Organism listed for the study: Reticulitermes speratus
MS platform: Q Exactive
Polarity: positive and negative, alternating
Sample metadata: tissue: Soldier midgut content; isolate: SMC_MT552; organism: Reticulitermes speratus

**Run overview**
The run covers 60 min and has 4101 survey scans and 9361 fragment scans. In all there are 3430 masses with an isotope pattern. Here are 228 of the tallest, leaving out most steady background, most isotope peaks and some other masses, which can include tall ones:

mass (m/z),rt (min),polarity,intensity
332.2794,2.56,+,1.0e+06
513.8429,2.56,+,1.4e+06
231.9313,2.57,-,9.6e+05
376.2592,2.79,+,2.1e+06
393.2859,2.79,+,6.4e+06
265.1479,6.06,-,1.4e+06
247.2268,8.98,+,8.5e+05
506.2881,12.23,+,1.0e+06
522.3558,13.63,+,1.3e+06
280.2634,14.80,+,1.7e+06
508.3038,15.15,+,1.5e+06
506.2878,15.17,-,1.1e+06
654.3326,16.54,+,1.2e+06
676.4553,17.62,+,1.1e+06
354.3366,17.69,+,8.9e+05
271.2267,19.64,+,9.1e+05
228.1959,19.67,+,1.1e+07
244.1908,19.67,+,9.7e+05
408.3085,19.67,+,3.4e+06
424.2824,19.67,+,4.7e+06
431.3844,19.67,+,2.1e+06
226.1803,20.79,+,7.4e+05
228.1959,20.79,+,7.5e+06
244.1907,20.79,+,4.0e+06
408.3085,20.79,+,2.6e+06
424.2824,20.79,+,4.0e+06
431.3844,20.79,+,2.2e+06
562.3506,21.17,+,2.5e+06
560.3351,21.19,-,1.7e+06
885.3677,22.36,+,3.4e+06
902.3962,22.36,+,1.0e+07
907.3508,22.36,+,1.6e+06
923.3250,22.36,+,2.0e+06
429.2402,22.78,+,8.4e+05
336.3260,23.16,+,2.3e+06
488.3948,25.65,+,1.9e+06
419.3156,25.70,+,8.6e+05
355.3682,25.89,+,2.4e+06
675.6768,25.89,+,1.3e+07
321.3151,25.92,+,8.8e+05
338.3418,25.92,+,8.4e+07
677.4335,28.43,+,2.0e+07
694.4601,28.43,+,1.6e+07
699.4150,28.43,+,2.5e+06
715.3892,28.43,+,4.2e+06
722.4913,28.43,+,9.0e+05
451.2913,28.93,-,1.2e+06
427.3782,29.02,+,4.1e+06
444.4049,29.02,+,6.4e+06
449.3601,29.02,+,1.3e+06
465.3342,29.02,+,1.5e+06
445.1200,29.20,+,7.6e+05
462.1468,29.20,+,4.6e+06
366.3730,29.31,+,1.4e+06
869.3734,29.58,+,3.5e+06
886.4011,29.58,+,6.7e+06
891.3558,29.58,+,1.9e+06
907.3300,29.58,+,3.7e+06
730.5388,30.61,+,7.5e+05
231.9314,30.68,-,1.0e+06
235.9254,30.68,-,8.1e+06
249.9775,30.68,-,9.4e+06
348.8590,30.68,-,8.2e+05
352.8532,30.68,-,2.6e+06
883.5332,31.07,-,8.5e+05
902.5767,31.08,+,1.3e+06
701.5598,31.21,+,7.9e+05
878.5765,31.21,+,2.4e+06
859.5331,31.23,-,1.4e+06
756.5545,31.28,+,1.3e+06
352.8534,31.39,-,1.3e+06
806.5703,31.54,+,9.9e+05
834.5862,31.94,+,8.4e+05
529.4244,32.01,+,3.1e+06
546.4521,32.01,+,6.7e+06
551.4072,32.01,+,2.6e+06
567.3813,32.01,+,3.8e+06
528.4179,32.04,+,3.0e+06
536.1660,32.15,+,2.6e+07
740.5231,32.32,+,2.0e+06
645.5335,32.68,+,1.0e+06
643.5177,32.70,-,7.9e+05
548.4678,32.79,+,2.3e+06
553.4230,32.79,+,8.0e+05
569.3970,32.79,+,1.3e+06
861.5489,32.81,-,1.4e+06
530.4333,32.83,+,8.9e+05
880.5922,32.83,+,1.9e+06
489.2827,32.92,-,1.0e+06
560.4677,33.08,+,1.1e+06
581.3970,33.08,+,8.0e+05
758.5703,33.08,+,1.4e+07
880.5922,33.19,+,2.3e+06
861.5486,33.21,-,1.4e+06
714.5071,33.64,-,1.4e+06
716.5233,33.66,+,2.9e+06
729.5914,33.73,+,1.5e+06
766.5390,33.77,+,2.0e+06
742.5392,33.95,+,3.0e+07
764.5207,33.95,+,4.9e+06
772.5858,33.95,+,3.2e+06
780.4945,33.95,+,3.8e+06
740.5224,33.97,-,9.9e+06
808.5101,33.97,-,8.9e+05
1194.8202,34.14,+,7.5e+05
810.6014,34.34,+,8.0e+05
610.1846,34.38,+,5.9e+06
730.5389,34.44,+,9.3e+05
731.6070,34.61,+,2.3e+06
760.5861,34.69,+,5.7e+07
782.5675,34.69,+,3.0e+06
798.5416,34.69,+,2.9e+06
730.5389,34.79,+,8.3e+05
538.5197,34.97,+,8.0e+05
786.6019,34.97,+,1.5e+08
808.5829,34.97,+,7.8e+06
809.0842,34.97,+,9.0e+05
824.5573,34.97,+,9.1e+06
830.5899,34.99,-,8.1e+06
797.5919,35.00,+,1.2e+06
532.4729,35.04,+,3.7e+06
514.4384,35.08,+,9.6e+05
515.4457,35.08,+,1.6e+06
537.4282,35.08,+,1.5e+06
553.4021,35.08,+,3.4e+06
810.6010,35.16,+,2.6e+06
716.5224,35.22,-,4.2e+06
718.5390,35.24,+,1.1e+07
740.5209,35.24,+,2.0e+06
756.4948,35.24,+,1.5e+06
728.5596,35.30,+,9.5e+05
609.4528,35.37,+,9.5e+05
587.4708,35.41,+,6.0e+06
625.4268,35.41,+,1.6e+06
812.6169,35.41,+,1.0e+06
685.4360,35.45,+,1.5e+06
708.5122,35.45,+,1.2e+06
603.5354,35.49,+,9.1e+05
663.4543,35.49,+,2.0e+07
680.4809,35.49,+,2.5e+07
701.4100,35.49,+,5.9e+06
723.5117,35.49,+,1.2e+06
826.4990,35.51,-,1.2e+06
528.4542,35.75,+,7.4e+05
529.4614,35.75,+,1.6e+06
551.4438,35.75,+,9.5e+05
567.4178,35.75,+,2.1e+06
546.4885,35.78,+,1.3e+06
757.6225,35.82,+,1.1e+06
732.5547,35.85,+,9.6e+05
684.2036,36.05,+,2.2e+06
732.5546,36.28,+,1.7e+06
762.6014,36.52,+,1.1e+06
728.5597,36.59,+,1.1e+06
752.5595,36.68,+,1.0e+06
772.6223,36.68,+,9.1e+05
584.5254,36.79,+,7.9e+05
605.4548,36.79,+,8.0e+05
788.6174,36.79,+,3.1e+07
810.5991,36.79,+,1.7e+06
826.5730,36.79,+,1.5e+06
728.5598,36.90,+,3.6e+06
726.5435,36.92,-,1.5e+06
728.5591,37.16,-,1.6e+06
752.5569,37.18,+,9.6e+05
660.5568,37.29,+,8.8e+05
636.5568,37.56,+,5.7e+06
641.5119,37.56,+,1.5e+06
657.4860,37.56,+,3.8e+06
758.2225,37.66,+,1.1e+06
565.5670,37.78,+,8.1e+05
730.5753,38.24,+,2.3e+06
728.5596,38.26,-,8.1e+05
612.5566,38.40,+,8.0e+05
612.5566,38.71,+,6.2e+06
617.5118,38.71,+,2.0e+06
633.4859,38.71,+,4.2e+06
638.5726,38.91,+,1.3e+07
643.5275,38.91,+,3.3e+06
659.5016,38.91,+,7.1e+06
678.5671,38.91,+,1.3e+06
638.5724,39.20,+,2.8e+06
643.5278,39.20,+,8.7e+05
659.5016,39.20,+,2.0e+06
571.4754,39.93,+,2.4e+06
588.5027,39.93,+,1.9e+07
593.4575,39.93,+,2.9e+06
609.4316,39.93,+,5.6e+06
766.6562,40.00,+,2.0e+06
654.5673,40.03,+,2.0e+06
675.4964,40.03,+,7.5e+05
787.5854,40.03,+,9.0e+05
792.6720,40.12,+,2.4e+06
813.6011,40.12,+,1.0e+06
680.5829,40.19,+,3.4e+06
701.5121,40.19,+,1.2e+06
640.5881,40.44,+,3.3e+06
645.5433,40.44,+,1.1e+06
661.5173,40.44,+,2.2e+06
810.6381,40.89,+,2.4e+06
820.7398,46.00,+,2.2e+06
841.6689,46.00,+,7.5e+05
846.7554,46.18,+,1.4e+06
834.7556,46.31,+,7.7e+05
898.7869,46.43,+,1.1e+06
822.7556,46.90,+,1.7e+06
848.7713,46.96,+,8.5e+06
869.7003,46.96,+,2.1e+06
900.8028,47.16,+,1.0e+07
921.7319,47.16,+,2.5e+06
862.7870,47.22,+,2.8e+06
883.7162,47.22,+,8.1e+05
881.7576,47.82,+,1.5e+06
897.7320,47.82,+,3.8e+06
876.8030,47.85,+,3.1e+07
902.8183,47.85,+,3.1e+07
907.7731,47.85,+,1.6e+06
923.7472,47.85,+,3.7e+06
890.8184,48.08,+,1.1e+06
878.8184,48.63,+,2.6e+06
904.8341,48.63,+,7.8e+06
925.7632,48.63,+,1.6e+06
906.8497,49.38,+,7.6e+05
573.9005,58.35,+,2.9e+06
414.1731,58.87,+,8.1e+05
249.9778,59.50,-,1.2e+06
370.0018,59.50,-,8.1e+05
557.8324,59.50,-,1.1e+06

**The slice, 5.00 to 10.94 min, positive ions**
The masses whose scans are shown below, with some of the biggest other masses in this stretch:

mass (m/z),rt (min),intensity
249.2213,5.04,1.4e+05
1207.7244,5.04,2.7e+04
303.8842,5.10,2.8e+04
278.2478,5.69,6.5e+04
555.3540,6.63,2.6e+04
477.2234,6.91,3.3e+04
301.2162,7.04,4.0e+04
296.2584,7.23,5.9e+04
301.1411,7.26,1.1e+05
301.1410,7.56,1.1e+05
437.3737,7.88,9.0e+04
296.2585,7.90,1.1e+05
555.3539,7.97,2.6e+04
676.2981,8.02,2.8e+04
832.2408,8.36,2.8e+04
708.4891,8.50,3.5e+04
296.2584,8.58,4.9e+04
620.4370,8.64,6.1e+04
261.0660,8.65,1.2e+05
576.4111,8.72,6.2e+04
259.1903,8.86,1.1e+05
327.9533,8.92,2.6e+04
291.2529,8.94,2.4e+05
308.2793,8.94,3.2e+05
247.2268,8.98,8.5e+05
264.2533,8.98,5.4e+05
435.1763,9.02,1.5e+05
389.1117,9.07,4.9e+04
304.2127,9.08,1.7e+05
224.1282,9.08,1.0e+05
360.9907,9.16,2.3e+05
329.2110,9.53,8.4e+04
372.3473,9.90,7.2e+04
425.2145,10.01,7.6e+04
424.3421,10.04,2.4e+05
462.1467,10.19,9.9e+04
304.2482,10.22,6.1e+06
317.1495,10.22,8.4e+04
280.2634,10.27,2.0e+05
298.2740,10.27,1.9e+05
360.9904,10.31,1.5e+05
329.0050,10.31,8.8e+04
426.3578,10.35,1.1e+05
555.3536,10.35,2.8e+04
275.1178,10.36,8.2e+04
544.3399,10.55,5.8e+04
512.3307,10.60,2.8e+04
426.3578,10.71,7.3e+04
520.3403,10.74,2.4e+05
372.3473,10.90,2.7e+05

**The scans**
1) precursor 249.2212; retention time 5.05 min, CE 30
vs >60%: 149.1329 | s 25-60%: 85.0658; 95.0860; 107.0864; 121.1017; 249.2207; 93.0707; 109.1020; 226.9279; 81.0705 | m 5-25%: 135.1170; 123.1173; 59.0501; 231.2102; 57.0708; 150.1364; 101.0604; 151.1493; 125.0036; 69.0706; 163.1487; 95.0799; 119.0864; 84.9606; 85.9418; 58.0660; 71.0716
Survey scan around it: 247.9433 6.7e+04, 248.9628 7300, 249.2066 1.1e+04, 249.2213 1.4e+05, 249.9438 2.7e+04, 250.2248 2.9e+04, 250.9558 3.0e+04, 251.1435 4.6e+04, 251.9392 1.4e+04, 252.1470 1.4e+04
C17H29O+; most likely C17H28O as [M+H]+. No structure assigned. Confidence 0.82.
Fragment ions: 57.0708 = C4H9+; 59.0501 = C3H7O+; 69.0706 = C5H9+; 81.0705 = C6H9+; 85.0658 = C5H9O+; 93.0707 = C7H9+; 95.0860 = C7H11+; 107.0864 = C8H11+; 109.1020 = C8H13+; 119.0864 = C9H11+; 121.1017 = C9H13+; 123.1173 = C9H15+; 135.1170 = C10H15+; 149.1329 = C11H17+; 151.1493 = C11H19+ (loss of C6H10O); 163.1487 = C12H19+ (loss of C5H10O); 249.2207 = C17H29O+ precursor

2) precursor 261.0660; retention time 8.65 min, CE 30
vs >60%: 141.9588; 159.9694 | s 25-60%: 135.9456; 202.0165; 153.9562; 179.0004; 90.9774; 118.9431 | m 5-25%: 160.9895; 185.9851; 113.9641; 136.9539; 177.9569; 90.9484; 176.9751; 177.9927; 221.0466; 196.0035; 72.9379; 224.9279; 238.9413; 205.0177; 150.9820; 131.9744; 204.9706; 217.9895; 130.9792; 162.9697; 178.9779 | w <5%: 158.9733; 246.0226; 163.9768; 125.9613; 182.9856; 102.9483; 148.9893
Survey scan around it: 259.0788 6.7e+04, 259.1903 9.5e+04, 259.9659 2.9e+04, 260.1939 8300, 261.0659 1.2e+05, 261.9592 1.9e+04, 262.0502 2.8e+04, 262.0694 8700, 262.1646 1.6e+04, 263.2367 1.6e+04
Reads as iron adduct ion (FeC9H19NO4+). Confidence 0.83.

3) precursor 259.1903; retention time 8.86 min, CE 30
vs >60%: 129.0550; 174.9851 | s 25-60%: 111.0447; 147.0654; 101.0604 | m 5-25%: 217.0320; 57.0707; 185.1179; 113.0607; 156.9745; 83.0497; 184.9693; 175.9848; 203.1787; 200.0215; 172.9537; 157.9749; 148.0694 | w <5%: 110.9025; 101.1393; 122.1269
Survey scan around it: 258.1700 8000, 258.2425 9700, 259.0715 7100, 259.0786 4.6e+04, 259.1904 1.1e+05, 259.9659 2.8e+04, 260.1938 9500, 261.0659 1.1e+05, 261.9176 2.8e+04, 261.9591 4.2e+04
Tentatively dibutyladipate, CCCCOC(=O)CCCCC(=O)OCCCC (C14H26O4, [M+H]+). Confidence 0.53.
Fragment ions: 57.0707 = C4H9+; 83.0497 = C5H7O+; 101.0604 = C5H9O2+; 111.0447 = C6H7O2+; 113.0607 = C6H9O2+; 129.0550 = C6H9O3+; 147.0654 = C6H11O4+; 185.1179 = C10H17O3+ (loss of C4H10O)
Possible structures for C14H26O4 [M+H]+ (probability): dibutyladipate, CCCCOC(=O)CCCCC(=O)OCCCC, p=0.53; Diisobutyl adipate, CC(C)COC(=O)CCCCC(=O)OCC(C)C, p=0.19; other, p=0.28

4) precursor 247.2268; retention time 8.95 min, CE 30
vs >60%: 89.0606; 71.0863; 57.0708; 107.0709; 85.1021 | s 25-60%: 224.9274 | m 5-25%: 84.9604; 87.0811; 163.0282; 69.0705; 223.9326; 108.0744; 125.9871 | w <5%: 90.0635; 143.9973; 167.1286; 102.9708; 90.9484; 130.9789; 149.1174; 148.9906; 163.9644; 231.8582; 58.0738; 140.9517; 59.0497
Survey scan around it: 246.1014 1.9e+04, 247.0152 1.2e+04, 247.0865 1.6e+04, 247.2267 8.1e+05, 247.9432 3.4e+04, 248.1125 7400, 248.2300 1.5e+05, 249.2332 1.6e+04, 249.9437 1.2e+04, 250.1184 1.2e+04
Tentatively 2-(2-decoxyethoxy)ethanol, CCCCCCCCCCOCCOCCO or a related isomer (C14H30O3, [M+H]+). Confidence 0.67. Likely class: Organooxygen compounds.
Fragment ions: 57.0708 = C4H9+; 69.0705 = C5H9+; 71.0863 = C5H11+; 85.1021 = C6H13+; 87.0811 = C5H11O+; 107.0709 = C4H11O3+

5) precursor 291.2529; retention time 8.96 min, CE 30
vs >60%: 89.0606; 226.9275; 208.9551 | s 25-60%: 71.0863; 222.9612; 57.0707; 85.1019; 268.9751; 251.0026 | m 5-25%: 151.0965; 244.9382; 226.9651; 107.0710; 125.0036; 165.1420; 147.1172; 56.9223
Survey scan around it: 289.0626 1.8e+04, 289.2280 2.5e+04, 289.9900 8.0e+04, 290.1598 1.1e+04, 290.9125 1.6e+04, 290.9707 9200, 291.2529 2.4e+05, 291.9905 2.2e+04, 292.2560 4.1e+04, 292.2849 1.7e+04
Tentatively 2-[2-(2-decoxyethoxy)ethoxy]ethanol, CCCCCCCCCCOCCOCCOCCO or a related isomer (C16H34O4, [M+H]+). Some main peaks are unassigned, so the spectrum may be mixed.

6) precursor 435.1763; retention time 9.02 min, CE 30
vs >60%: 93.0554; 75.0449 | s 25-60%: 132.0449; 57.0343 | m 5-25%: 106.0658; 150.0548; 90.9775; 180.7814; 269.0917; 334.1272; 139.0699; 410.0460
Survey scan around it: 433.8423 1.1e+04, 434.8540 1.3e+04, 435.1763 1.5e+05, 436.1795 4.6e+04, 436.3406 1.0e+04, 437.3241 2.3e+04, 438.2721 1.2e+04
Tentative composition C21H27N2O8+. Confidence 0.63.
Fragment ions: 57.0343 = C3H5O+; 75.0449 = C3H7O2+; 93.0554 = C3H9O3+; 106.0658 = C7H8N+; 132.0449 = C8H6NO+; 150.0548 = C8H8NO2+
Possible structures for C21H26N2O8 [M+H]+ (probability): O=C(Nc1ccc(Cc2ccc(NC(=O)OCC(O)CO)cc2)cc1)OCC(O)CO (in silico), p=0.18; other, p=0.82

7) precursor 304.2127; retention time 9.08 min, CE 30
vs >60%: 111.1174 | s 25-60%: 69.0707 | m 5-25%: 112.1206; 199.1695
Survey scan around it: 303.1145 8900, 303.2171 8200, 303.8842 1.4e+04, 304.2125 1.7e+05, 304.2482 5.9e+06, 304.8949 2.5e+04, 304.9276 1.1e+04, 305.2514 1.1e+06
Candidate ion formulas, none certain: C15H30NO5+ 0.36. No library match. The spectrum may be mixed.

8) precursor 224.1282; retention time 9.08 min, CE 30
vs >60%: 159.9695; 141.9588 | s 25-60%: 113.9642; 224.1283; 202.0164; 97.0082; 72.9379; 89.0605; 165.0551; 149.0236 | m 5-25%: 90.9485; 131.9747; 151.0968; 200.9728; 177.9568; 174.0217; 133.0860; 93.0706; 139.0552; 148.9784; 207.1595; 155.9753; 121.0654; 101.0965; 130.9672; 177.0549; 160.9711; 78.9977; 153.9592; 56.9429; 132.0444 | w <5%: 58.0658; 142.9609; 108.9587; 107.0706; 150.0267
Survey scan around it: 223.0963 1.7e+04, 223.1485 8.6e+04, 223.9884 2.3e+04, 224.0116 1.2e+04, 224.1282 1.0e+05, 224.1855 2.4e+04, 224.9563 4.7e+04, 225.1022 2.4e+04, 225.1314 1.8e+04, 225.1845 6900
Tentative composition C12H18NO3+. The call may need more than this one scan. Some main peaks are unassigned, so the spectrum may be mixed.

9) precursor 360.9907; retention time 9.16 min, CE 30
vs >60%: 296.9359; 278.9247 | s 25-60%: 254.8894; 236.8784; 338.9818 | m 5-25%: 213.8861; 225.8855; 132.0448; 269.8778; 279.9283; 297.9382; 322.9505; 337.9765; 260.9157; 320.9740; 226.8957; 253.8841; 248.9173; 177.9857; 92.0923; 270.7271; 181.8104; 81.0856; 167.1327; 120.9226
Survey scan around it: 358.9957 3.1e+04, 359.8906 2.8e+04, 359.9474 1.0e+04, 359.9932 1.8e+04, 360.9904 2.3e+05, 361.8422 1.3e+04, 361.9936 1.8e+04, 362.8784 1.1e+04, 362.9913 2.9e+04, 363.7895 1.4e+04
Reads as inorganic or metal-containing ion. Confidence 0.80.

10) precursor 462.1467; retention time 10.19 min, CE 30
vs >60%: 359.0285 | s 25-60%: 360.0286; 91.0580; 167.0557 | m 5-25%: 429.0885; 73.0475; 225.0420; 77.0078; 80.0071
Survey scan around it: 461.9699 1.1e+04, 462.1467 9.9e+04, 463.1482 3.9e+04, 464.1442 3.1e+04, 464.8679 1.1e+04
Reads as siloxane background ion. Confidence 0.95.

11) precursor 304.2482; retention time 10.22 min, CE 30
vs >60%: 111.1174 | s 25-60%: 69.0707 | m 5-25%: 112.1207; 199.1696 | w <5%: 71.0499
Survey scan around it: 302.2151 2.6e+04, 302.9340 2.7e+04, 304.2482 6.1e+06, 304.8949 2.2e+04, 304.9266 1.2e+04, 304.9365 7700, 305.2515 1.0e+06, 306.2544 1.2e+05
[M+NH4]+ of C16H30O4, probably 2,2,4-Trimethyl-1,3-pentadienol diisobutyrate, CC(C)C(=O)OCC(C)(C)C(OC(=O)C(C)C)C(C)C. Confidence 0.87.
Fragment ions: 69.0707 = C5H9+; 111.1174 = C8H15+; 199.1696 = C12H23O2+
Possible structures for C16H30O4 [M+NH4]+ (probability): 2,2,4-Trimethyl-1,3-pentadienol diisobutyrate, CC(C)C(=O)OCC(C)(C)C(OC(=O)C(C)C)C(C)C, p=0.87; (3-butanoyloxy-2,2,4-trimethylpentyl) butanoate, CCCC(=O)OCC(C)(C)C(OC(=O)CCC)C(C)C, p=0.04; other, p=0.09

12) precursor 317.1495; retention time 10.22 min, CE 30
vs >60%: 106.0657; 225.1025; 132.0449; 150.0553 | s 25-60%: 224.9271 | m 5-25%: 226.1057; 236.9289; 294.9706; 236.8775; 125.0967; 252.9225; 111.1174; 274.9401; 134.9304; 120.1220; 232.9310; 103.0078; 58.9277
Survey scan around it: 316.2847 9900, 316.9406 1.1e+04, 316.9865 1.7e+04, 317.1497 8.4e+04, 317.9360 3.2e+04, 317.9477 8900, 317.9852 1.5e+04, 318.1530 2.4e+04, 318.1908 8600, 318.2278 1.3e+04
Candidate ion formulas, none certain: C17H21N2O4+ 0.92. If right, neutral C17H20N2O4, [M+H]+. If C17H21N2O4+: fragment formulas: 225.1025 C14H13N2O+, 150.0553 C8H8NO2+, 132.0449 C8H6NO+, 125.0967 C8H13O+, 111.1174 C8H15+, 106.0657 C7H8N+. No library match.

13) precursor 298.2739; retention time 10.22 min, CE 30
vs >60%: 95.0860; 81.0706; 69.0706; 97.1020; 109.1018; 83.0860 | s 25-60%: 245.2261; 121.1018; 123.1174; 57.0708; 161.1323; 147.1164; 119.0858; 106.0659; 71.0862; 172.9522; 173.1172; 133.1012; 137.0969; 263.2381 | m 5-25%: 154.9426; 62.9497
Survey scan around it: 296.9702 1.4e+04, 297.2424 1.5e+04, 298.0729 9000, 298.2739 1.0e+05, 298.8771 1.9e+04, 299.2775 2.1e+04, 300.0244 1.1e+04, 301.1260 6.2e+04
Ion formula C18H36NO2+; adduct and structure open. Confidence 1.00.
Fragment ions: 57.0708 = C4H9+; 69.0706 = C5H9+; 71.0862 = C5H11+; 81.0706 = C6H9+; 83.0860 = C6H11+; 95.0860 = C7H11+; 97.1020 = C7H13+; 106.0659 = C7H8N+; 109.1018 = C8H13+; 119.0858 = C9H11+; 121.1018 = C9H13+; 123.1174 = C9H15+; 133.1012 = C10H13+; 137.0969 = C9H13O+; 147.1164 = C11H15+; 161.1323 = C12H17+; 263.2381 = C18H31O+ (loss of H2O + NH3)

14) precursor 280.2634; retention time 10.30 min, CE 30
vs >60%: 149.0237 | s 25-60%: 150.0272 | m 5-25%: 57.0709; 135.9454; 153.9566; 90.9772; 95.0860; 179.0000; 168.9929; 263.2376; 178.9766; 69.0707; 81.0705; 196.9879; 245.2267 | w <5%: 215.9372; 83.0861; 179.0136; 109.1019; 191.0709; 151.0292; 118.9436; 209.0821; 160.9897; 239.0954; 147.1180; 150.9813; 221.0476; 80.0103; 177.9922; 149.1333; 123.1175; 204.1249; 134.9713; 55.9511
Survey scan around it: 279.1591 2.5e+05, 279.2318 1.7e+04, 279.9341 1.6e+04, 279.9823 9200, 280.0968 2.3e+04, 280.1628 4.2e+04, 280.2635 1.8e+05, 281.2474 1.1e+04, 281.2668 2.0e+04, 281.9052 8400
Ion formula C18H34NO+; adduct and structure open. This ion alone may not settle the call. Some main peaks are unassigned, so the spectrum may be mixed.

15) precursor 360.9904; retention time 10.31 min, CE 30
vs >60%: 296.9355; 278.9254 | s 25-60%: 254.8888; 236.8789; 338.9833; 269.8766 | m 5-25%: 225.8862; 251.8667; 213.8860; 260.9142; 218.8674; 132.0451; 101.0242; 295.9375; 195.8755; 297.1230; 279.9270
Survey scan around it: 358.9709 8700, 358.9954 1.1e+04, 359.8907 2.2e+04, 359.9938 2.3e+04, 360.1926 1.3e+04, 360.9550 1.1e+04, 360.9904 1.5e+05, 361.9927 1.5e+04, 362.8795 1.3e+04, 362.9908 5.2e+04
Reads as inorganic or metal-containing ion. Confidence 0.80.

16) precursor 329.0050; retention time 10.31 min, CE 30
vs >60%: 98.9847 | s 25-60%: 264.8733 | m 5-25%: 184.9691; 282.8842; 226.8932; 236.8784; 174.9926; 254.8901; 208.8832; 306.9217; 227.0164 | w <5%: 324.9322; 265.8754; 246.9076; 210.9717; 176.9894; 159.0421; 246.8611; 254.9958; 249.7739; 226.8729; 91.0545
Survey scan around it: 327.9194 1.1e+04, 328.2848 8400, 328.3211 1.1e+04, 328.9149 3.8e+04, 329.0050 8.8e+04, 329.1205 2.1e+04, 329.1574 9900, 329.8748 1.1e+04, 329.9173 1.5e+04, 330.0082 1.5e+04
Reads as inorganic or metal-containing ion. Confidence 0.80.

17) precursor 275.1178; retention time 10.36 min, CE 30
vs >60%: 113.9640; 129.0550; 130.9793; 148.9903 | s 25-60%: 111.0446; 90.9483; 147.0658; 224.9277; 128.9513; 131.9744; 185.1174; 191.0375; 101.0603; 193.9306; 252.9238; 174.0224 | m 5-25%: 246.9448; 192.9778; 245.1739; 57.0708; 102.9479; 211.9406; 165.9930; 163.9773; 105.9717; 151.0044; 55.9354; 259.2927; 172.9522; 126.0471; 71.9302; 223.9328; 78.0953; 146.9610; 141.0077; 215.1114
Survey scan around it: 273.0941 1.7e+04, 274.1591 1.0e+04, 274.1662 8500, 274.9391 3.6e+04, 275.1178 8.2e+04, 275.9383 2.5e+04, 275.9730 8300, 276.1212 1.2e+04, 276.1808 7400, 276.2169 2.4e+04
Reads as iron adduct ion (FeC11H25NO3+). Confidence 0.91.

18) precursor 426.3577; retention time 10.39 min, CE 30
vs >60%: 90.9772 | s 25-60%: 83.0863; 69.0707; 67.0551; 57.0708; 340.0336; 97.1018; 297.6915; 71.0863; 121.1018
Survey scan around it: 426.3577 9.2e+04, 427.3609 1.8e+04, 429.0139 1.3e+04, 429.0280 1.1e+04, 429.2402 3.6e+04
Tentative composition C25H48NO4+. Confidence 0.84.
Fragment ions: 57.0708 = C4H9+; 67.0551 = C5H7+; 69.0707 = C5H9+; 71.0863 = C5H11+; 83.0863 = C6H11+; 97.1018 = C7H13+; 121.1018 = C9H13+

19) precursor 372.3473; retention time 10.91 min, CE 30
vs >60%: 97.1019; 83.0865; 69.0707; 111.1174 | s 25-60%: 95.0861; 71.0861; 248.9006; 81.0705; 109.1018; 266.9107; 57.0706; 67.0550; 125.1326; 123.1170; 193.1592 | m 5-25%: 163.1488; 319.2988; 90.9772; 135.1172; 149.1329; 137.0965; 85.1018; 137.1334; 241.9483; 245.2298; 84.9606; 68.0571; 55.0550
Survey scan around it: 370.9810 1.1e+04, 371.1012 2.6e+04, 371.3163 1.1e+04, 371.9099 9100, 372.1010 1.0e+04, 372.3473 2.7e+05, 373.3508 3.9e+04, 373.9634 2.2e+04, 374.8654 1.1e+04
Ion formula C22H46NO3+; adduct and structure open. Confidence 0.99.
Fragment ions: 55.0550 = C4H7+; 57.0706 = C4H9+; 67.0550 = C5H7+; 69.0707 = C5H9+; 71.0861 = C5H11+; 81.0705 = C6H9+; 83.0865 = C6H11+; 85.1018 = C6H13+; 95.0861 = C7H11+; 97.1019 = C7H13+; 109.1018 = C8H13+; 111.1174 = C8H15+; 123.1170 = C9H15+; 125.1326 = C9H17+; 135.1172 = C10H15+; 137.0965 = C9H13O+; 137.1334 = C10H17+; 149.1329 = C11H17+; 163.1488 = C12H19+; 193.1592 = C13H21O+

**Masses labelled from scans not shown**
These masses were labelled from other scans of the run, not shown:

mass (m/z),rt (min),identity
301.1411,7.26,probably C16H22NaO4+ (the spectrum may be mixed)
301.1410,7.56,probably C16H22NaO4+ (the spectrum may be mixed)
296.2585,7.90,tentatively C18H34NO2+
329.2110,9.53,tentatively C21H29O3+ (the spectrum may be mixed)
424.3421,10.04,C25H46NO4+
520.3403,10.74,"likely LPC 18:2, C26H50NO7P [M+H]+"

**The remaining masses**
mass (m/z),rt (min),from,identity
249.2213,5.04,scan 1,probably C17H28O [M+H]+
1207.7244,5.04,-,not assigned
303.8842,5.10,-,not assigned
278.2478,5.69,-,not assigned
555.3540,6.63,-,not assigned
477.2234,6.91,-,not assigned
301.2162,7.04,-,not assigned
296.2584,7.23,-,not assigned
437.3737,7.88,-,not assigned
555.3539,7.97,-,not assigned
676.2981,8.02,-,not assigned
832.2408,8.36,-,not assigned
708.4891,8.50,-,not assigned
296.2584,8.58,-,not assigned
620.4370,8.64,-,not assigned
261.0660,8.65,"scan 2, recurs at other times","probably an iron adduct ion (perhaps background, or a peak's tail)"
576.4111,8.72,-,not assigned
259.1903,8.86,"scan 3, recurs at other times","tentatively dibutyladipate, C14H26O4 [M+H]+, usually a lab contaminant (perhaps background, or a peak's tail)"
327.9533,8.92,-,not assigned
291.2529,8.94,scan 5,"tentatively 2-[2-(2-decoxyethoxy)ethoxy]ethanol or an isomer, C16H34O4 [M+H]+ (the spectrum may be mixed), usually a lab contaminant"
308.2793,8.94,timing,"probably [M+NH4]+ of the molecule that gives 291.2529 (tentatively 2-[2-(2-decoxyethoxy)ethoxy]ethanol or an isomer), usually a lab contaminant"
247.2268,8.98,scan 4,"tentatively 2-(2-decoxyethoxy)ethanol or an isomer, C14H30O3 [M+H]+, usually a lab contaminant"
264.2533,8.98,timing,"probably [M+NH4]+ of the molecule that gives 247.2268 (tentatively 2-(2-decoxyethoxy)ethanol or an isomer), usually a lab contaminant"
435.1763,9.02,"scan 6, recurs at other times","tentatively C21H27N2O8+ (perhaps background, or a peak's tail)"
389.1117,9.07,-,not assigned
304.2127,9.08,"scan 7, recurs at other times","not assigned (perhaps background, or a peak's tail)"
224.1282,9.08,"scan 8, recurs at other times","tentatively C12H18NO3+ (the spectrum may be mixed) (perhaps background, or a peak's tail)"
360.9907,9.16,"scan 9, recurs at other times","probably an inorganic or metal-containing ion (perhaps background, or a peak's tail)"
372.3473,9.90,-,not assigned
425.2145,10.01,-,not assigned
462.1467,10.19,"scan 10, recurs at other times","probably a siloxane background ion (perhaps background, or a peak's tail)"
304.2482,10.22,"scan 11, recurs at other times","likely 2,2,4-Trimethyl-1,3-pentadienol diisobutyrate, C16H30O4 [M+NH4]+, usually a lab contaminant (perhaps background, or a peak's tail)"
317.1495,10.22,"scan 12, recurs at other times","not assigned (perhaps background, or a peak's tail)"
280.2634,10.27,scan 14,probably C18H34NO+ (the spectrum may be mixed)
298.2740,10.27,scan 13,C18H36NO2+
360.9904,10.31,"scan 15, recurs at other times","probably an inorganic or metal-containing ion (perhaps background, or a peak's tail)"
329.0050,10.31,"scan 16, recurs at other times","probably an inorganic or metal-containing ion (perhaps background, or a peak's tail)"
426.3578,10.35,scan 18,tentatively C25H48NO4+
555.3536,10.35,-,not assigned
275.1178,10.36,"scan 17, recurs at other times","probably an iron adduct ion (perhaps background, or a peak's tail)"
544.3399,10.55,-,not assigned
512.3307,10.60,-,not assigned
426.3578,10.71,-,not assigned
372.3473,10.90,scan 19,C22H46NO3+

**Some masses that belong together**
- At 8.94 min, 2 masses probably come from one molecule, tentatively 2-[2-(2-decoxyethoxy)ethoxy]ethanol or an isomer (C16H34O4), usually a lab contaminant: 291.2529 [M+H]+ and 308.2793 [M+NH4]+.
- At 8.98 min, 2 masses probably come from one molecule, tentatively 2-(2-decoxyethoxy)ethanol or an isomer (C14H30O3), usually a lab contaminant: 247.2268 [M+H]+ and 264.2533 [M+NH4]+.